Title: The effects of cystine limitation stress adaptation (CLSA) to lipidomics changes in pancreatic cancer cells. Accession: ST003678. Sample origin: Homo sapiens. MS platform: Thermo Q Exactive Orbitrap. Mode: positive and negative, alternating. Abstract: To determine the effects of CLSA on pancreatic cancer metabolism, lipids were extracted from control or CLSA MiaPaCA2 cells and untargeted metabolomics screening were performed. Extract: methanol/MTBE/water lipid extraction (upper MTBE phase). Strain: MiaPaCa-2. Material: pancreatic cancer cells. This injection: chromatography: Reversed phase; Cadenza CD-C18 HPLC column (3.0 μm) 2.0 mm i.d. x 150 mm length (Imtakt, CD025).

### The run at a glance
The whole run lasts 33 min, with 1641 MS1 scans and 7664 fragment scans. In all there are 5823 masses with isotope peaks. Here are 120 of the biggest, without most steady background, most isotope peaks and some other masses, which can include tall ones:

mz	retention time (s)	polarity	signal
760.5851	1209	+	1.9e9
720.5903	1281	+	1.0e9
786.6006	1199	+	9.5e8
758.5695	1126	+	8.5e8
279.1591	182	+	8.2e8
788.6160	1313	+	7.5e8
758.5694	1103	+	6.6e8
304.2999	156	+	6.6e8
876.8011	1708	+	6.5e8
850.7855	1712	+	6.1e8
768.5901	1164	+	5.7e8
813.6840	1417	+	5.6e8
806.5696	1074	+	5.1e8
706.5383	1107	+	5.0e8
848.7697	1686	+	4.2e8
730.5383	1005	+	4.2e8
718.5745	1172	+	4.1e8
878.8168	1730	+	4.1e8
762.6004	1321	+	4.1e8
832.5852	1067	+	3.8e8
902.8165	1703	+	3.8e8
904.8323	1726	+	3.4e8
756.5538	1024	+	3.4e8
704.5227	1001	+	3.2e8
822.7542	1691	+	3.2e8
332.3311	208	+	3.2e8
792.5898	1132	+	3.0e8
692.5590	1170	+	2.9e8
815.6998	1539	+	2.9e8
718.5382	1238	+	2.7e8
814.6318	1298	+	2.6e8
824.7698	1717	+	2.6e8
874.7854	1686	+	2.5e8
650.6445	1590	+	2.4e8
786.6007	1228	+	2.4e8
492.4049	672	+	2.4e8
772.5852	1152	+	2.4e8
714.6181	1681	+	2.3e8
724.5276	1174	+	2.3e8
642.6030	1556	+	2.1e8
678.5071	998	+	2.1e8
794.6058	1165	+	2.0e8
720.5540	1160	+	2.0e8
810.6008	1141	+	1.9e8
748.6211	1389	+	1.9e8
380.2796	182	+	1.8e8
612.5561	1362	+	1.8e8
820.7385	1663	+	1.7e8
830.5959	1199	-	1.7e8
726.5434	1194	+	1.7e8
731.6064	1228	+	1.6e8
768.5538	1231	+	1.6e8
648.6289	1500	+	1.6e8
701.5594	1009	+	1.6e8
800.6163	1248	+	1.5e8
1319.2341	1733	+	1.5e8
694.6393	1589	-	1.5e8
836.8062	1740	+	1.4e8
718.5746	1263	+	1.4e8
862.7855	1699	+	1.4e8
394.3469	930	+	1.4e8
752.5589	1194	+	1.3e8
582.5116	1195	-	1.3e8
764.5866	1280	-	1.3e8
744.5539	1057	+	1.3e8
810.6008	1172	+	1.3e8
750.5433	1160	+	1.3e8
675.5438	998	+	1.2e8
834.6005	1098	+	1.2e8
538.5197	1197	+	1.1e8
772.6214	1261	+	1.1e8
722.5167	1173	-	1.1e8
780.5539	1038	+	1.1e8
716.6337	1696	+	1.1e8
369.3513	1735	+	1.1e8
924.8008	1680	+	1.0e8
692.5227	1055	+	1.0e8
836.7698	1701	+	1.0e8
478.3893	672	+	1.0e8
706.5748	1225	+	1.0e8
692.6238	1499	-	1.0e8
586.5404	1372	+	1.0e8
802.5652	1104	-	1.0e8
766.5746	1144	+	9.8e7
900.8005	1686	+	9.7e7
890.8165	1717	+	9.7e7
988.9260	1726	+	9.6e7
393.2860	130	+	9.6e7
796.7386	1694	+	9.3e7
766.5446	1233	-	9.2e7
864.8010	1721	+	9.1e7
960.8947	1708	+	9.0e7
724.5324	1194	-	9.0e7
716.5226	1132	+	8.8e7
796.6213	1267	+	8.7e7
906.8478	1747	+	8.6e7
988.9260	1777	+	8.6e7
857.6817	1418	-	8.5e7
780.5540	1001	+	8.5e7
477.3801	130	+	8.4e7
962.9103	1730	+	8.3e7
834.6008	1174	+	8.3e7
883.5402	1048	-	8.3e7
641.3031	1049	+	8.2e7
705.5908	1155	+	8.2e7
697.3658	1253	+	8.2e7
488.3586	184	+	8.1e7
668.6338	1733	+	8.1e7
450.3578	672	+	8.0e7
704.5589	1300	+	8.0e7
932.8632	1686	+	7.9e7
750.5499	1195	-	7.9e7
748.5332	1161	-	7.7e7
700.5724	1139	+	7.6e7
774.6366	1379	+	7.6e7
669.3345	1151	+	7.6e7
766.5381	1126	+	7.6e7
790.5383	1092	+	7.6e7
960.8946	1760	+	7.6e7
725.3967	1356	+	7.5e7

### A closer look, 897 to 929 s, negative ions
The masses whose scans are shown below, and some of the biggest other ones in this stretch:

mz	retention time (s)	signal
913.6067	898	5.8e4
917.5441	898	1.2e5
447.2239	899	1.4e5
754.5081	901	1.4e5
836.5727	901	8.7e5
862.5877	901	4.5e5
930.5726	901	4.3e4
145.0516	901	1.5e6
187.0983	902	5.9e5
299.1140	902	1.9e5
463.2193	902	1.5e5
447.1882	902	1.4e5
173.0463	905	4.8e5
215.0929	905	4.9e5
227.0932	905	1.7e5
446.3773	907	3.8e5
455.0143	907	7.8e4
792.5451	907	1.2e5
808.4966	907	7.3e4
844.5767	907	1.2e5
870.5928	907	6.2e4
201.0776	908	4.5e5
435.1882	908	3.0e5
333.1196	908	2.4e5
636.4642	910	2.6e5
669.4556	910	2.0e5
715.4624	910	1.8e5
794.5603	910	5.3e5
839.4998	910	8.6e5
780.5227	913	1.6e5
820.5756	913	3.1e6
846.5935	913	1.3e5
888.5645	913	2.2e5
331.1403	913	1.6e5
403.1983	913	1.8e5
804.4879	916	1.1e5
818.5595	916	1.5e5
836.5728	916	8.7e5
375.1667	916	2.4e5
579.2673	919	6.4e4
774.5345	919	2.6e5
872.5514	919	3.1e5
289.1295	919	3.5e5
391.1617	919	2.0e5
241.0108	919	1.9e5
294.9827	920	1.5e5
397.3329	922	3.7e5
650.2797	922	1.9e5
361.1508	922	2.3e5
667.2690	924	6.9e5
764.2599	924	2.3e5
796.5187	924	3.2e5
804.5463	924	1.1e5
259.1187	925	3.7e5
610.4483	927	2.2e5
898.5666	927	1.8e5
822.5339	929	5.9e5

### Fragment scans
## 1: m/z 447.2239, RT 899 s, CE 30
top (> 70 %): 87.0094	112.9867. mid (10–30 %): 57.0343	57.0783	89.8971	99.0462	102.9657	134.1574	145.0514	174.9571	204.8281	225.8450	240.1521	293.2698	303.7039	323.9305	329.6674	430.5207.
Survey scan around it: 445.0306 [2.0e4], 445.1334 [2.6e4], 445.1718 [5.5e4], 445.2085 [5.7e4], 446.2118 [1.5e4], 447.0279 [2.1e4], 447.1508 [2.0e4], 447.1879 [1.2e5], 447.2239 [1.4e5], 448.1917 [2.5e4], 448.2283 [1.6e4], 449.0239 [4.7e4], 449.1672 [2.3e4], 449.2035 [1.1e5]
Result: Low-mass fragments fit 87.0094 C3H3O3-, 57.0343 C3H5O-. The spectrum may be mixed.

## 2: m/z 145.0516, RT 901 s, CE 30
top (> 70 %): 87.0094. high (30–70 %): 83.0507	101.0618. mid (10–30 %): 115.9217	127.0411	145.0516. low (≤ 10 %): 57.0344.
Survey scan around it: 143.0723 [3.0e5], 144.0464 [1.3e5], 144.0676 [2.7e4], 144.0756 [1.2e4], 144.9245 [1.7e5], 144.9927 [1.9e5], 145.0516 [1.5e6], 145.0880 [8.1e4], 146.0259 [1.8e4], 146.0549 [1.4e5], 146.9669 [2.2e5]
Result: Best ion formula, uncertain: C6H9O4-. Confidence 0.90.
Assigned peaks: 57.0344: C3H5O- loss of C3H4O3 | 83.0507: C5H7O- loss of CH2O3 | 87.0094: C3H3O3- loss of C3H6O | 101.0618: C5H9O2- loss of CO2 | 127.0411: C6H7O3- loss of H2O | 145.0516: C6H9O4- (precursor)

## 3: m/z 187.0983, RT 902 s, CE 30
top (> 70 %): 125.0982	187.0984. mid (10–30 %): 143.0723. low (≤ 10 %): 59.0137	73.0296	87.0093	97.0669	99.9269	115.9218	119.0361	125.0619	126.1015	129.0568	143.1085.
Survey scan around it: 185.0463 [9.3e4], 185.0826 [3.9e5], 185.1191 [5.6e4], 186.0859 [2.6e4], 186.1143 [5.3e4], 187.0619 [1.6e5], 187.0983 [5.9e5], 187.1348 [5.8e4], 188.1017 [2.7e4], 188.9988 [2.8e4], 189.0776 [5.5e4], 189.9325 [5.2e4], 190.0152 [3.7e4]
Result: Best ion formula, uncertain: C9H15O4-. The call may need more than this one scan. Confidence 0.68.
Assigned peaks: 59.0137: C2H3O2- | 87.0093: C3H3O3- | 119.0361: C4H7O4- loss of C5H8 | 125.0619: C7H9O2- loss of C2H6O2 | 125.0982: C8H13O- loss of CH2O3 | 129.0568: C6H9O3- loss of C3H6O | 143.0723: C7H11O3- loss of C2H4O | 143.1085: C8H15O2- loss of CO2 | 187.0984: C9H15O4- (precursor)

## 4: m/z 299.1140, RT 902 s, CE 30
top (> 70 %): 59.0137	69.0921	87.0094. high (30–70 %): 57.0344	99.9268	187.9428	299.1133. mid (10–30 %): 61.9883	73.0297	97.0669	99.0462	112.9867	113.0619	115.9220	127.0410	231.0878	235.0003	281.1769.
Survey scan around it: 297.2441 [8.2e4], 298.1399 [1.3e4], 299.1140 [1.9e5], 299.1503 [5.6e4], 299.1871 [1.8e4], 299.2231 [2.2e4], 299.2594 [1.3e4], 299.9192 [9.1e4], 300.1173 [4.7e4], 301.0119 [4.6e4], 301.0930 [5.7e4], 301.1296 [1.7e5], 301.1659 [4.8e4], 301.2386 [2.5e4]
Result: Best ion formula, uncertain: C14H19O7-. This scan alone may not settle the call. Confidence 0.79.
Assigned peaks: 57.0344: C3H5O- | 59.0137: C2H3O2- | 73.0297: C3H5O2- | 87.0094: C3H3O3- | 97.0669: C6H9O- | 99.0462: C5H7O2- | 113.0619: C6H9O2- | 127.0410: C6H7O3- | 231.0878: C10H15O6- loss of C4H4O | 299.1133: C14H19O7- (precursor)

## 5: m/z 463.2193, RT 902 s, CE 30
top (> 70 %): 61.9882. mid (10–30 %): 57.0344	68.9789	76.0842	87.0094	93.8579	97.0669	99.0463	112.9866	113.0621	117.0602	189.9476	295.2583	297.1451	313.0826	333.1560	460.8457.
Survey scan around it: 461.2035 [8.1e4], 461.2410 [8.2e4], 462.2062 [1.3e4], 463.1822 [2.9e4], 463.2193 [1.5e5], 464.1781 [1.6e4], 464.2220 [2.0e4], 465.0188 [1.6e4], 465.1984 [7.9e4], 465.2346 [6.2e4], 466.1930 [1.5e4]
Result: Low-mass fragments fit 87.0094 C3H3O3-, 57.0344 C3H5O-.

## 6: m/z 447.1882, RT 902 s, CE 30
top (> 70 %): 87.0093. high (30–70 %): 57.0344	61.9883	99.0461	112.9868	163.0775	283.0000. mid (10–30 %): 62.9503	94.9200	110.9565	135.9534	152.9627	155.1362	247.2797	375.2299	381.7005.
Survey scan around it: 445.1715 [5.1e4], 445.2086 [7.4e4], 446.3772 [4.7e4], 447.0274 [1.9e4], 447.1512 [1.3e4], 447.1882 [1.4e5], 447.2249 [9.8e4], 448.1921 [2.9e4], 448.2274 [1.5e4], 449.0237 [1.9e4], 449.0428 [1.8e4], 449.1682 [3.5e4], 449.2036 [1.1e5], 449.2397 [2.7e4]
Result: Low-mass fragments fit 87.0093 C3H3O3-, 57.0344 C3H5O-.

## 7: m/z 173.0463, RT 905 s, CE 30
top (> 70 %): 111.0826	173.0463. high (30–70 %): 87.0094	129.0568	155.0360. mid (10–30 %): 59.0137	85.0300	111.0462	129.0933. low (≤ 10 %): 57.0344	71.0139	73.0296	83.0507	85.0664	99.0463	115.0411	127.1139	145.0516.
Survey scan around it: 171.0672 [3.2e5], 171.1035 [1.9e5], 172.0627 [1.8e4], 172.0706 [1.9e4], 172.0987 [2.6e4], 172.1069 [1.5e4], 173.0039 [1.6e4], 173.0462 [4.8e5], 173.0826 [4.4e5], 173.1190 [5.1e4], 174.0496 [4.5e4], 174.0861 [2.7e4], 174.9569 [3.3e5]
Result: The ion is C7H9O5-. Confidence 0.91. The spectrum may be mixed.
Assigned peaks: 57.0344: C3H5O- | 59.0137: C2H3O2- | 71.0139: C3H3O2- | 73.0296: C3H5O2- | 83.0507: C5H7O- loss of C2H2O4 | 85.0300: C4H5O2- loss of C3H4O3 | 85.0664: C5H9O- loss of C2O4 | 87.0094: C3H3O3- loss of C4H6O2 | 111.0462: C6H7O2- loss of CH2O3 | 115.0411: C5H7O3- loss of C2H2O2 | 129.0568: C6H9O3- loss of CO2 | 145.0516: C6H9O4- loss of CO | 155.0360: C7H7O4- loss of H2O | 173.0463: C7H9O5- (precursor)

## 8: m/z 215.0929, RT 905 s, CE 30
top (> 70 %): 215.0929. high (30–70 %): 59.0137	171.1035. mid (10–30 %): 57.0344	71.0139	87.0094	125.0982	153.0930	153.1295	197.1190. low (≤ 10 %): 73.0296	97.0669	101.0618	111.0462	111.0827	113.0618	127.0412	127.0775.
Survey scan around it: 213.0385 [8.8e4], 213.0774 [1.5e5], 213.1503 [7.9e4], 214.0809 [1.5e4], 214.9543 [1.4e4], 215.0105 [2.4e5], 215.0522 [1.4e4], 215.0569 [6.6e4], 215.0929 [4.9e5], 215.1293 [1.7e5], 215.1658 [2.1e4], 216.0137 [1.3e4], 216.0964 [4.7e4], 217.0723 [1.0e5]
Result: Best ion formula, uncertain: C10H15O5-. Confidence 0.84. The spectrum may be mixed.
Assigned peaks: 57.0344: C3H5O- | 59.0137: C2H3O2- | 71.0139: C3H3O2- | 73.0296: C3H5O2- | 87.0094: C3H3O3- | 97.0669: C6H9O- | 101.0618: C5H9O2- | 111.0462: C6H7O2- | 113.0618: C6H9O2- | 125.0982: C8H13O- loss of C2H2O4 | 127.0775: C7H11O2- loss of C3H4O3 | 153.0930: C9H13O2- loss of CH2O3 | 171.1035: C9H15O3- loss of CO2 | 215.0929: C10H15O5- (precursor)

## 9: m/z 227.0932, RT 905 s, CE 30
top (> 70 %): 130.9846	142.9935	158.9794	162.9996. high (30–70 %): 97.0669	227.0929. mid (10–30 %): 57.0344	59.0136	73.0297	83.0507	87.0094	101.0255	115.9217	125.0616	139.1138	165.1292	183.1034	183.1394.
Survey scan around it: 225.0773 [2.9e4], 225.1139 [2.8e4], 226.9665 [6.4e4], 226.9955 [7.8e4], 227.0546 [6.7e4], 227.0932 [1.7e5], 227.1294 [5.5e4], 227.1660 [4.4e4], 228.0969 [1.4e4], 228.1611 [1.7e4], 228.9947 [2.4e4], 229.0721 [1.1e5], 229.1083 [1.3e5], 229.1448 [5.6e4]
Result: Best ion formula, uncertain: C11H15O5-. This ion alone may not settle the call. The spectrum may be mixed.

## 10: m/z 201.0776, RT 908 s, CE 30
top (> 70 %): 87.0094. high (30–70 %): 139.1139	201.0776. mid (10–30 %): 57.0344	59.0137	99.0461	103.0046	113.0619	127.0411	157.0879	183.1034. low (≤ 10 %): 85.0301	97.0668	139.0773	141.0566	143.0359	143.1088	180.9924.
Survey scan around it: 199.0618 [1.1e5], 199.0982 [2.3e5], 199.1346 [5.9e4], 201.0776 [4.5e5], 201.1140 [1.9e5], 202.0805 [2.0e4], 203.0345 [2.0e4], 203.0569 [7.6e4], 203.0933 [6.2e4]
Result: Best ion formula, uncertain: C9H13O5-. Confidence 0.85.
Assigned peaks: 57.0344: C3H5O- | 59.0137: C2H3O2- | 85.0301: C4H5O2- | 87.0094: C3H3O3- | 97.0668: C6H9O- | 99.0461: C5H7O2- | 103.0046: C3H3O4- loss of C6H10O | 127.0411: C6H7O3- loss of C3H6O2 | 139.0773: C8H11O2- loss of CH2O3 | 141.0566: C7H9O3- loss of C2H4O2 | 143.0359: C6H7O4- loss of C3H6O | 157.0879: C8H13O3- loss of CO2 | 201.0776: C9H13O5- (precursor)

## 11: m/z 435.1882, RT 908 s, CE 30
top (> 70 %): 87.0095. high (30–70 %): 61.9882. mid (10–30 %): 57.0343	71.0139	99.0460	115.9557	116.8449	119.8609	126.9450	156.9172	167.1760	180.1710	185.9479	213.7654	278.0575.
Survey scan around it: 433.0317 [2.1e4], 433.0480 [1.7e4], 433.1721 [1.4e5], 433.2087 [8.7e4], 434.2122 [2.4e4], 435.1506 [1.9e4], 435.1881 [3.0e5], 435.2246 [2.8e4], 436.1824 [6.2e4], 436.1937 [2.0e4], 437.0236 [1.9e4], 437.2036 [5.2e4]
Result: Low-mass fragments fit 99.0460 C5H7O2-, 87.0095 C3H3O3-, 71.0139 C3H3O2-, 57.0343 C3H5O-. Formula candidates: C20H27N4O7-, score 0.12.

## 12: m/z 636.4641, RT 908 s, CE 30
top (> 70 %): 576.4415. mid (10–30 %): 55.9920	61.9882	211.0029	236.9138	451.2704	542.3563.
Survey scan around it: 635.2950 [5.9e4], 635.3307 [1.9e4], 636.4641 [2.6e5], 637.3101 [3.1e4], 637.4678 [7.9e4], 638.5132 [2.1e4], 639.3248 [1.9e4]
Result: Losses from the precursor: C2H4O2 to 576.4415. Formula candidates: C33H67NO8P-, score 0.31.

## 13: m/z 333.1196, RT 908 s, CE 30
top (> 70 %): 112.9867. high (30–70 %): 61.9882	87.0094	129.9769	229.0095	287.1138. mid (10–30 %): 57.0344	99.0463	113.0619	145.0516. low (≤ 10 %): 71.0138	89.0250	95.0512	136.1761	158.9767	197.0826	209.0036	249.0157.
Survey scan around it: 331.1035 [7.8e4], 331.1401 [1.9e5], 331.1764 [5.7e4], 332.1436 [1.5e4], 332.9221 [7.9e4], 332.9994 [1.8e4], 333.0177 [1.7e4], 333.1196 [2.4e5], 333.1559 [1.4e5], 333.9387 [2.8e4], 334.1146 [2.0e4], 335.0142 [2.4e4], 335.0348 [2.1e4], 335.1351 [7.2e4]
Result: Best ion formula, uncertain: C14H21O9-. This ion alone may not settle the call. The spectrum may be mixed.

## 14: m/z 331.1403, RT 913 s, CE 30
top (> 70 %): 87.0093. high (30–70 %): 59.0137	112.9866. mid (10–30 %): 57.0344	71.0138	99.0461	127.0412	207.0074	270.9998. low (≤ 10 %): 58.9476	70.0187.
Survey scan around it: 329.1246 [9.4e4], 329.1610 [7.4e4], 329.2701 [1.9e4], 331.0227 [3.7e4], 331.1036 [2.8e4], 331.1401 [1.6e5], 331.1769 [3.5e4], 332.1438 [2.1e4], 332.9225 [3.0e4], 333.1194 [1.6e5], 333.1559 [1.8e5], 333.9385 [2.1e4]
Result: Best ion formula, uncertain: C15H23O8-. This scan alone may not settle the call. Confidence 0.73.
Assigned peaks: 57.0344: C3H5O- | 59.0137: C2H3O2- | 71.0138: C3H3O2- | 87.0093: C3H3O3- | 99.0461: C5H7O2- | 127.0412: C6H7O3-

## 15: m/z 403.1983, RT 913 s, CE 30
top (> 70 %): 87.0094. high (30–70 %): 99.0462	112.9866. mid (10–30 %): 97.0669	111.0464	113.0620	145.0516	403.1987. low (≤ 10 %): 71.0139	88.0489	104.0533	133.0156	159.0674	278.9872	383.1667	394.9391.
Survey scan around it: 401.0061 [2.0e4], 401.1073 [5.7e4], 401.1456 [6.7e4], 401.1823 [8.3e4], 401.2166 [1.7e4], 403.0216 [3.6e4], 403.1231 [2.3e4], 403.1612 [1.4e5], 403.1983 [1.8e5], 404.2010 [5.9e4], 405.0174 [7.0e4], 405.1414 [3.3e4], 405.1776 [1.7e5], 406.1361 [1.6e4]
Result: Low-mass fragments fit 87.0094 C3H3O3-, 71.0139 C3H3O2-. The spectrum may be mixed.

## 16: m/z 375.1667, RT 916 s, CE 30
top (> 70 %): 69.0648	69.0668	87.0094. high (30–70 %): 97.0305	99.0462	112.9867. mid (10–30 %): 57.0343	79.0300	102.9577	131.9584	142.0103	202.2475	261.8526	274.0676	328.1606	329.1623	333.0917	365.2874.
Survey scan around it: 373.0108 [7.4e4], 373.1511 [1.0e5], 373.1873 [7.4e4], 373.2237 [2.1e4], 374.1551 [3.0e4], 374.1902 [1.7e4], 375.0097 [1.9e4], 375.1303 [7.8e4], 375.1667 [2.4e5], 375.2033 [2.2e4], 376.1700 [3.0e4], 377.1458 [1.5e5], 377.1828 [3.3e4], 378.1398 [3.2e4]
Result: Losses from the precursor: CH2O2 to 329.1623. Low-mass fragments fit 87.0094 C3H3O3-, 79.0300 C4H3N2-, 57.0343 C3H5O-.

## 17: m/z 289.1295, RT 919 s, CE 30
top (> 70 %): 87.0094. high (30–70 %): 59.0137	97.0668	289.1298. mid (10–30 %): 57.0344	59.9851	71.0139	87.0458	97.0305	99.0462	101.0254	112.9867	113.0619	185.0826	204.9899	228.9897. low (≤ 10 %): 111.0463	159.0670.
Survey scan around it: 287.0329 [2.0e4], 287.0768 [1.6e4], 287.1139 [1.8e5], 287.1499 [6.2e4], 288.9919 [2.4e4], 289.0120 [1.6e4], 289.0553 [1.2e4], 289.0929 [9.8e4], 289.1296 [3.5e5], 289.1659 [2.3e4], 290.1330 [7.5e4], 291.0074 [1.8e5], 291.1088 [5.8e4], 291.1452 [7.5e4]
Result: Best ion formula, uncertain: C13H21O7-. Confidence 0.72.
Assigned peaks: 57.0344: C3H5O- | 59.0137: C2H3O2- | 71.0139: C3H3O2- | 87.0094: C3H3O3- | 87.0458: C4H7O2- | 97.0305: C5H5O2- | 97.0668: C6H9O- | 99.0462: C5H7O2- | 101.0254: C4H5O3- | 159.0670: C7H11O4- | 185.0826: C9H13O4- | 289.1298: C13H21O7- (precursor)

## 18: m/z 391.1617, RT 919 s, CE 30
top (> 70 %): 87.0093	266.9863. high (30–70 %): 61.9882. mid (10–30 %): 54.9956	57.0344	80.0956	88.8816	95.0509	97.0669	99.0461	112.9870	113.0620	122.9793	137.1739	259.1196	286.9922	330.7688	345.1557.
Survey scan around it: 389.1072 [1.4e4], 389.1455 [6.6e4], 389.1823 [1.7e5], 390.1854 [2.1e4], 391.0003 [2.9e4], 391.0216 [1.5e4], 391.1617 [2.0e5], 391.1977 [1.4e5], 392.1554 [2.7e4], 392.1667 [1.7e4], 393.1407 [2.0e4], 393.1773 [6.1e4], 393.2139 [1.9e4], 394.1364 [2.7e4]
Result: Losses from the precursor: CH2O2 to 345.1557, C5H8O4 to 259.1196. Low-mass fragments fit 95.0509 C6H7O-, 87.0093 C3H3O3-, 57.0344 C3H5O-.

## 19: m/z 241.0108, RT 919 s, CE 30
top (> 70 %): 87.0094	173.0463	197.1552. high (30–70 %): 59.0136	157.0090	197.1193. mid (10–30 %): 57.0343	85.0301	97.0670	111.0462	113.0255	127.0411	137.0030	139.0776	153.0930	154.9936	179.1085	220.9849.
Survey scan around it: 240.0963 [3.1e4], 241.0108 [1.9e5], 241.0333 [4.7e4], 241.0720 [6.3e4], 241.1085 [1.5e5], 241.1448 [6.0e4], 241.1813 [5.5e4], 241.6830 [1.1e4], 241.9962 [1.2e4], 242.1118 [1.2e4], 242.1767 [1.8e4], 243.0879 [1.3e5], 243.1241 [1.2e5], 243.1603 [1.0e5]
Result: Best ion formula, uncertain: C6H10O8P-. Possibly formed in the source. The spectrum may be mixed.

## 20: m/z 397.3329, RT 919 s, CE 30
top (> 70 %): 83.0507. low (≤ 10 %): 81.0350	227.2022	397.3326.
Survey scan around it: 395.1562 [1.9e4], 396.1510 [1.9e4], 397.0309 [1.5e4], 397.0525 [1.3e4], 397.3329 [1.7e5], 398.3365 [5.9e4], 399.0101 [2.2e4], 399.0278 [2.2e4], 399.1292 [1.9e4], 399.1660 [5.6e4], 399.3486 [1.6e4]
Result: The ion is C24H45O4-. Confidence 0.98. Likely class: Fatty Acyls.
Assigned peaks: 81.0350: C5H5O- | 83.0507: C5H7O- | 227.2022: C14H27O2- | 397.3326: C24H45O4- (precursor)

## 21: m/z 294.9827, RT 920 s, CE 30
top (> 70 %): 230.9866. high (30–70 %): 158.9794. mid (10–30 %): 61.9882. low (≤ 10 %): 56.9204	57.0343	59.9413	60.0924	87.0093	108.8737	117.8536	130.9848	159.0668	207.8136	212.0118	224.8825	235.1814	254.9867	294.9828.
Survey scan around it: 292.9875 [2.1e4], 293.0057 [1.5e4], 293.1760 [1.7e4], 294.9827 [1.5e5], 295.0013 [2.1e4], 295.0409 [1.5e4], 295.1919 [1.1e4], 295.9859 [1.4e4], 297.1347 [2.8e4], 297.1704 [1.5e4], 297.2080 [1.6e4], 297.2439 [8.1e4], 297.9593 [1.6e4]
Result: Likely inorganic or metal-containing ion. Confidence 0.80.

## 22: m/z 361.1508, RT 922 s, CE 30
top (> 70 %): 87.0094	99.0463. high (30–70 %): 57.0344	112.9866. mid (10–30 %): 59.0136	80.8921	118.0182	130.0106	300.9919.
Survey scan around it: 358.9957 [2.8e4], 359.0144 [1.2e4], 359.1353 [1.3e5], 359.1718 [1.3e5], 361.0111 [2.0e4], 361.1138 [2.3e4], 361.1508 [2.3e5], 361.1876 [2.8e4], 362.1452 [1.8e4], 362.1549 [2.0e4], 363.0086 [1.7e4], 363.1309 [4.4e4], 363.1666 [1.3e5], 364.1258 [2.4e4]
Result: Low-mass fragments fit 87.0094 C3H3O3-, 59.0136 C2H3O2-, 57.0344 C3H5O-.

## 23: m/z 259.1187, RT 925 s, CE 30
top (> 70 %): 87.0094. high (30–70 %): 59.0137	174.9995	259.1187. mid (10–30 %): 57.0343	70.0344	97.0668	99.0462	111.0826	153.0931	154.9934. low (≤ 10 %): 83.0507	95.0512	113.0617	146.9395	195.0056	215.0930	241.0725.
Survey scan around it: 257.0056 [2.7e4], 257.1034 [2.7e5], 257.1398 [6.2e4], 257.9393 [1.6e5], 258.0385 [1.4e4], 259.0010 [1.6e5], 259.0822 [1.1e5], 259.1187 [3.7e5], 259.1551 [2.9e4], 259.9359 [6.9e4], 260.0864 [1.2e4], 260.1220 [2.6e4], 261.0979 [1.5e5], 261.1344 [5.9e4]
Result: Best ion formula, uncertain: C12H19O6-. Confidence 0.82.
Assigned peaks: 57.0343: C3H5O- | 59.0137: C2H3O2- | 87.0094: C3H3O3- | 97.0668: C6H9O- | 99.0462: C5H7O2- | 111.0826: C7H11O- | 113.0617: C6H9O2- | 153.0931: C9H13O2- | 215.0930: C10H15O5- loss of C2H4O | 259.1187: C12H19O6- (precursor)

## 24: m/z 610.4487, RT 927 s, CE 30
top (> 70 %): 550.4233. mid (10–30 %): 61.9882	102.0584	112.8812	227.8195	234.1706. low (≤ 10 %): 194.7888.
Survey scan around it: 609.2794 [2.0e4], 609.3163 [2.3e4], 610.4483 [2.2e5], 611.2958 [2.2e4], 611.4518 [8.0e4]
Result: Best ion formula, uncertain: C38H60NO5-.

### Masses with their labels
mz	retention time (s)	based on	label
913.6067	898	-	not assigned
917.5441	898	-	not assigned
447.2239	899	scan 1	not assigned
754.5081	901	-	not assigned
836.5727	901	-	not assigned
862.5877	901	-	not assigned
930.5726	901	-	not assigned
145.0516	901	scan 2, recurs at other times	tentatively C6H9O4- (perhaps background, or a peak's tail)
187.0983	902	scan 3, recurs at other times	tentatively C9H15O4- (perhaps background, or a peak's tail)
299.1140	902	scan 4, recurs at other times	tentatively C14H19O7- (perhaps background, or a peak's tail)
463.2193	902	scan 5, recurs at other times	not assigned (perhaps background, or a peak's tail)
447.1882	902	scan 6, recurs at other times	not assigned (perhaps background, or a peak's tail)
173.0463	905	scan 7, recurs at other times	C7H9O5- (the spectrum may be mixed) (perhaps background, or a peak's tail)
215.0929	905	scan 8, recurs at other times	tentatively C10H15O5- (the spectrum may be mixed) (perhaps background, or a peak's tail)
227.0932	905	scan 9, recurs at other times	tentatively C11H15O5- (the spectrum may be mixed) (perhaps background, or a peak's tail)
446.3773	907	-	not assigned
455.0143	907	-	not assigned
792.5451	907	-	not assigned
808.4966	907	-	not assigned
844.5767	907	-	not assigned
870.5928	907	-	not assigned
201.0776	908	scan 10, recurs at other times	tentatively C9H13O5- (perhaps background, or a peak's tail)
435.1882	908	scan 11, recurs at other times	not assigned (perhaps background, or a peak's tail)
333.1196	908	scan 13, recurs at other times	tentatively C14H21O9- (the spectrum may be mixed) (perhaps background, or a peak's tail)
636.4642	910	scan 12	not assigned
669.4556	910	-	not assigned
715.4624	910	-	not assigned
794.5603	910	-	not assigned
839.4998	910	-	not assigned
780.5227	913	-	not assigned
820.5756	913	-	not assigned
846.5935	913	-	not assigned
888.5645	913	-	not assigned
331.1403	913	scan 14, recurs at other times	tentatively C15H23O8- (perhaps background, or a peak's tail)
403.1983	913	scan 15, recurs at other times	not assigned (perhaps background, or a peak's tail)
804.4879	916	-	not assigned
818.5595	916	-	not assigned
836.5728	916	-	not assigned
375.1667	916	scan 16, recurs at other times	not assigned (perhaps background, or a peak's tail)
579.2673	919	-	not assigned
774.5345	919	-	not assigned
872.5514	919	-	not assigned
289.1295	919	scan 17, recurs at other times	tentatively C13H21O7- (perhaps background, or a peak's tail)
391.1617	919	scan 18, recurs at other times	not assigned (perhaps background, or a peak's tail)
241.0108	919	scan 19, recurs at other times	tentatively C6H10O8P- (the spectrum may be mixed) (perhaps background, or a peak's tail)
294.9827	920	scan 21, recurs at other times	probably an inorganic or metal-containing ion (perhaps background, or a peak's tail)
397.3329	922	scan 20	C24H45O4-
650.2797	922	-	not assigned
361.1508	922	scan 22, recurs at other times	not assigned (perhaps background, or a peak's tail)
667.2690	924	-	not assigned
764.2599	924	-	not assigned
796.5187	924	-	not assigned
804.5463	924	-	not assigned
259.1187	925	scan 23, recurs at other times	tentatively C12H19O6- (perhaps background, or a peak's tail)
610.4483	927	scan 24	tentatively C38H60NO5-
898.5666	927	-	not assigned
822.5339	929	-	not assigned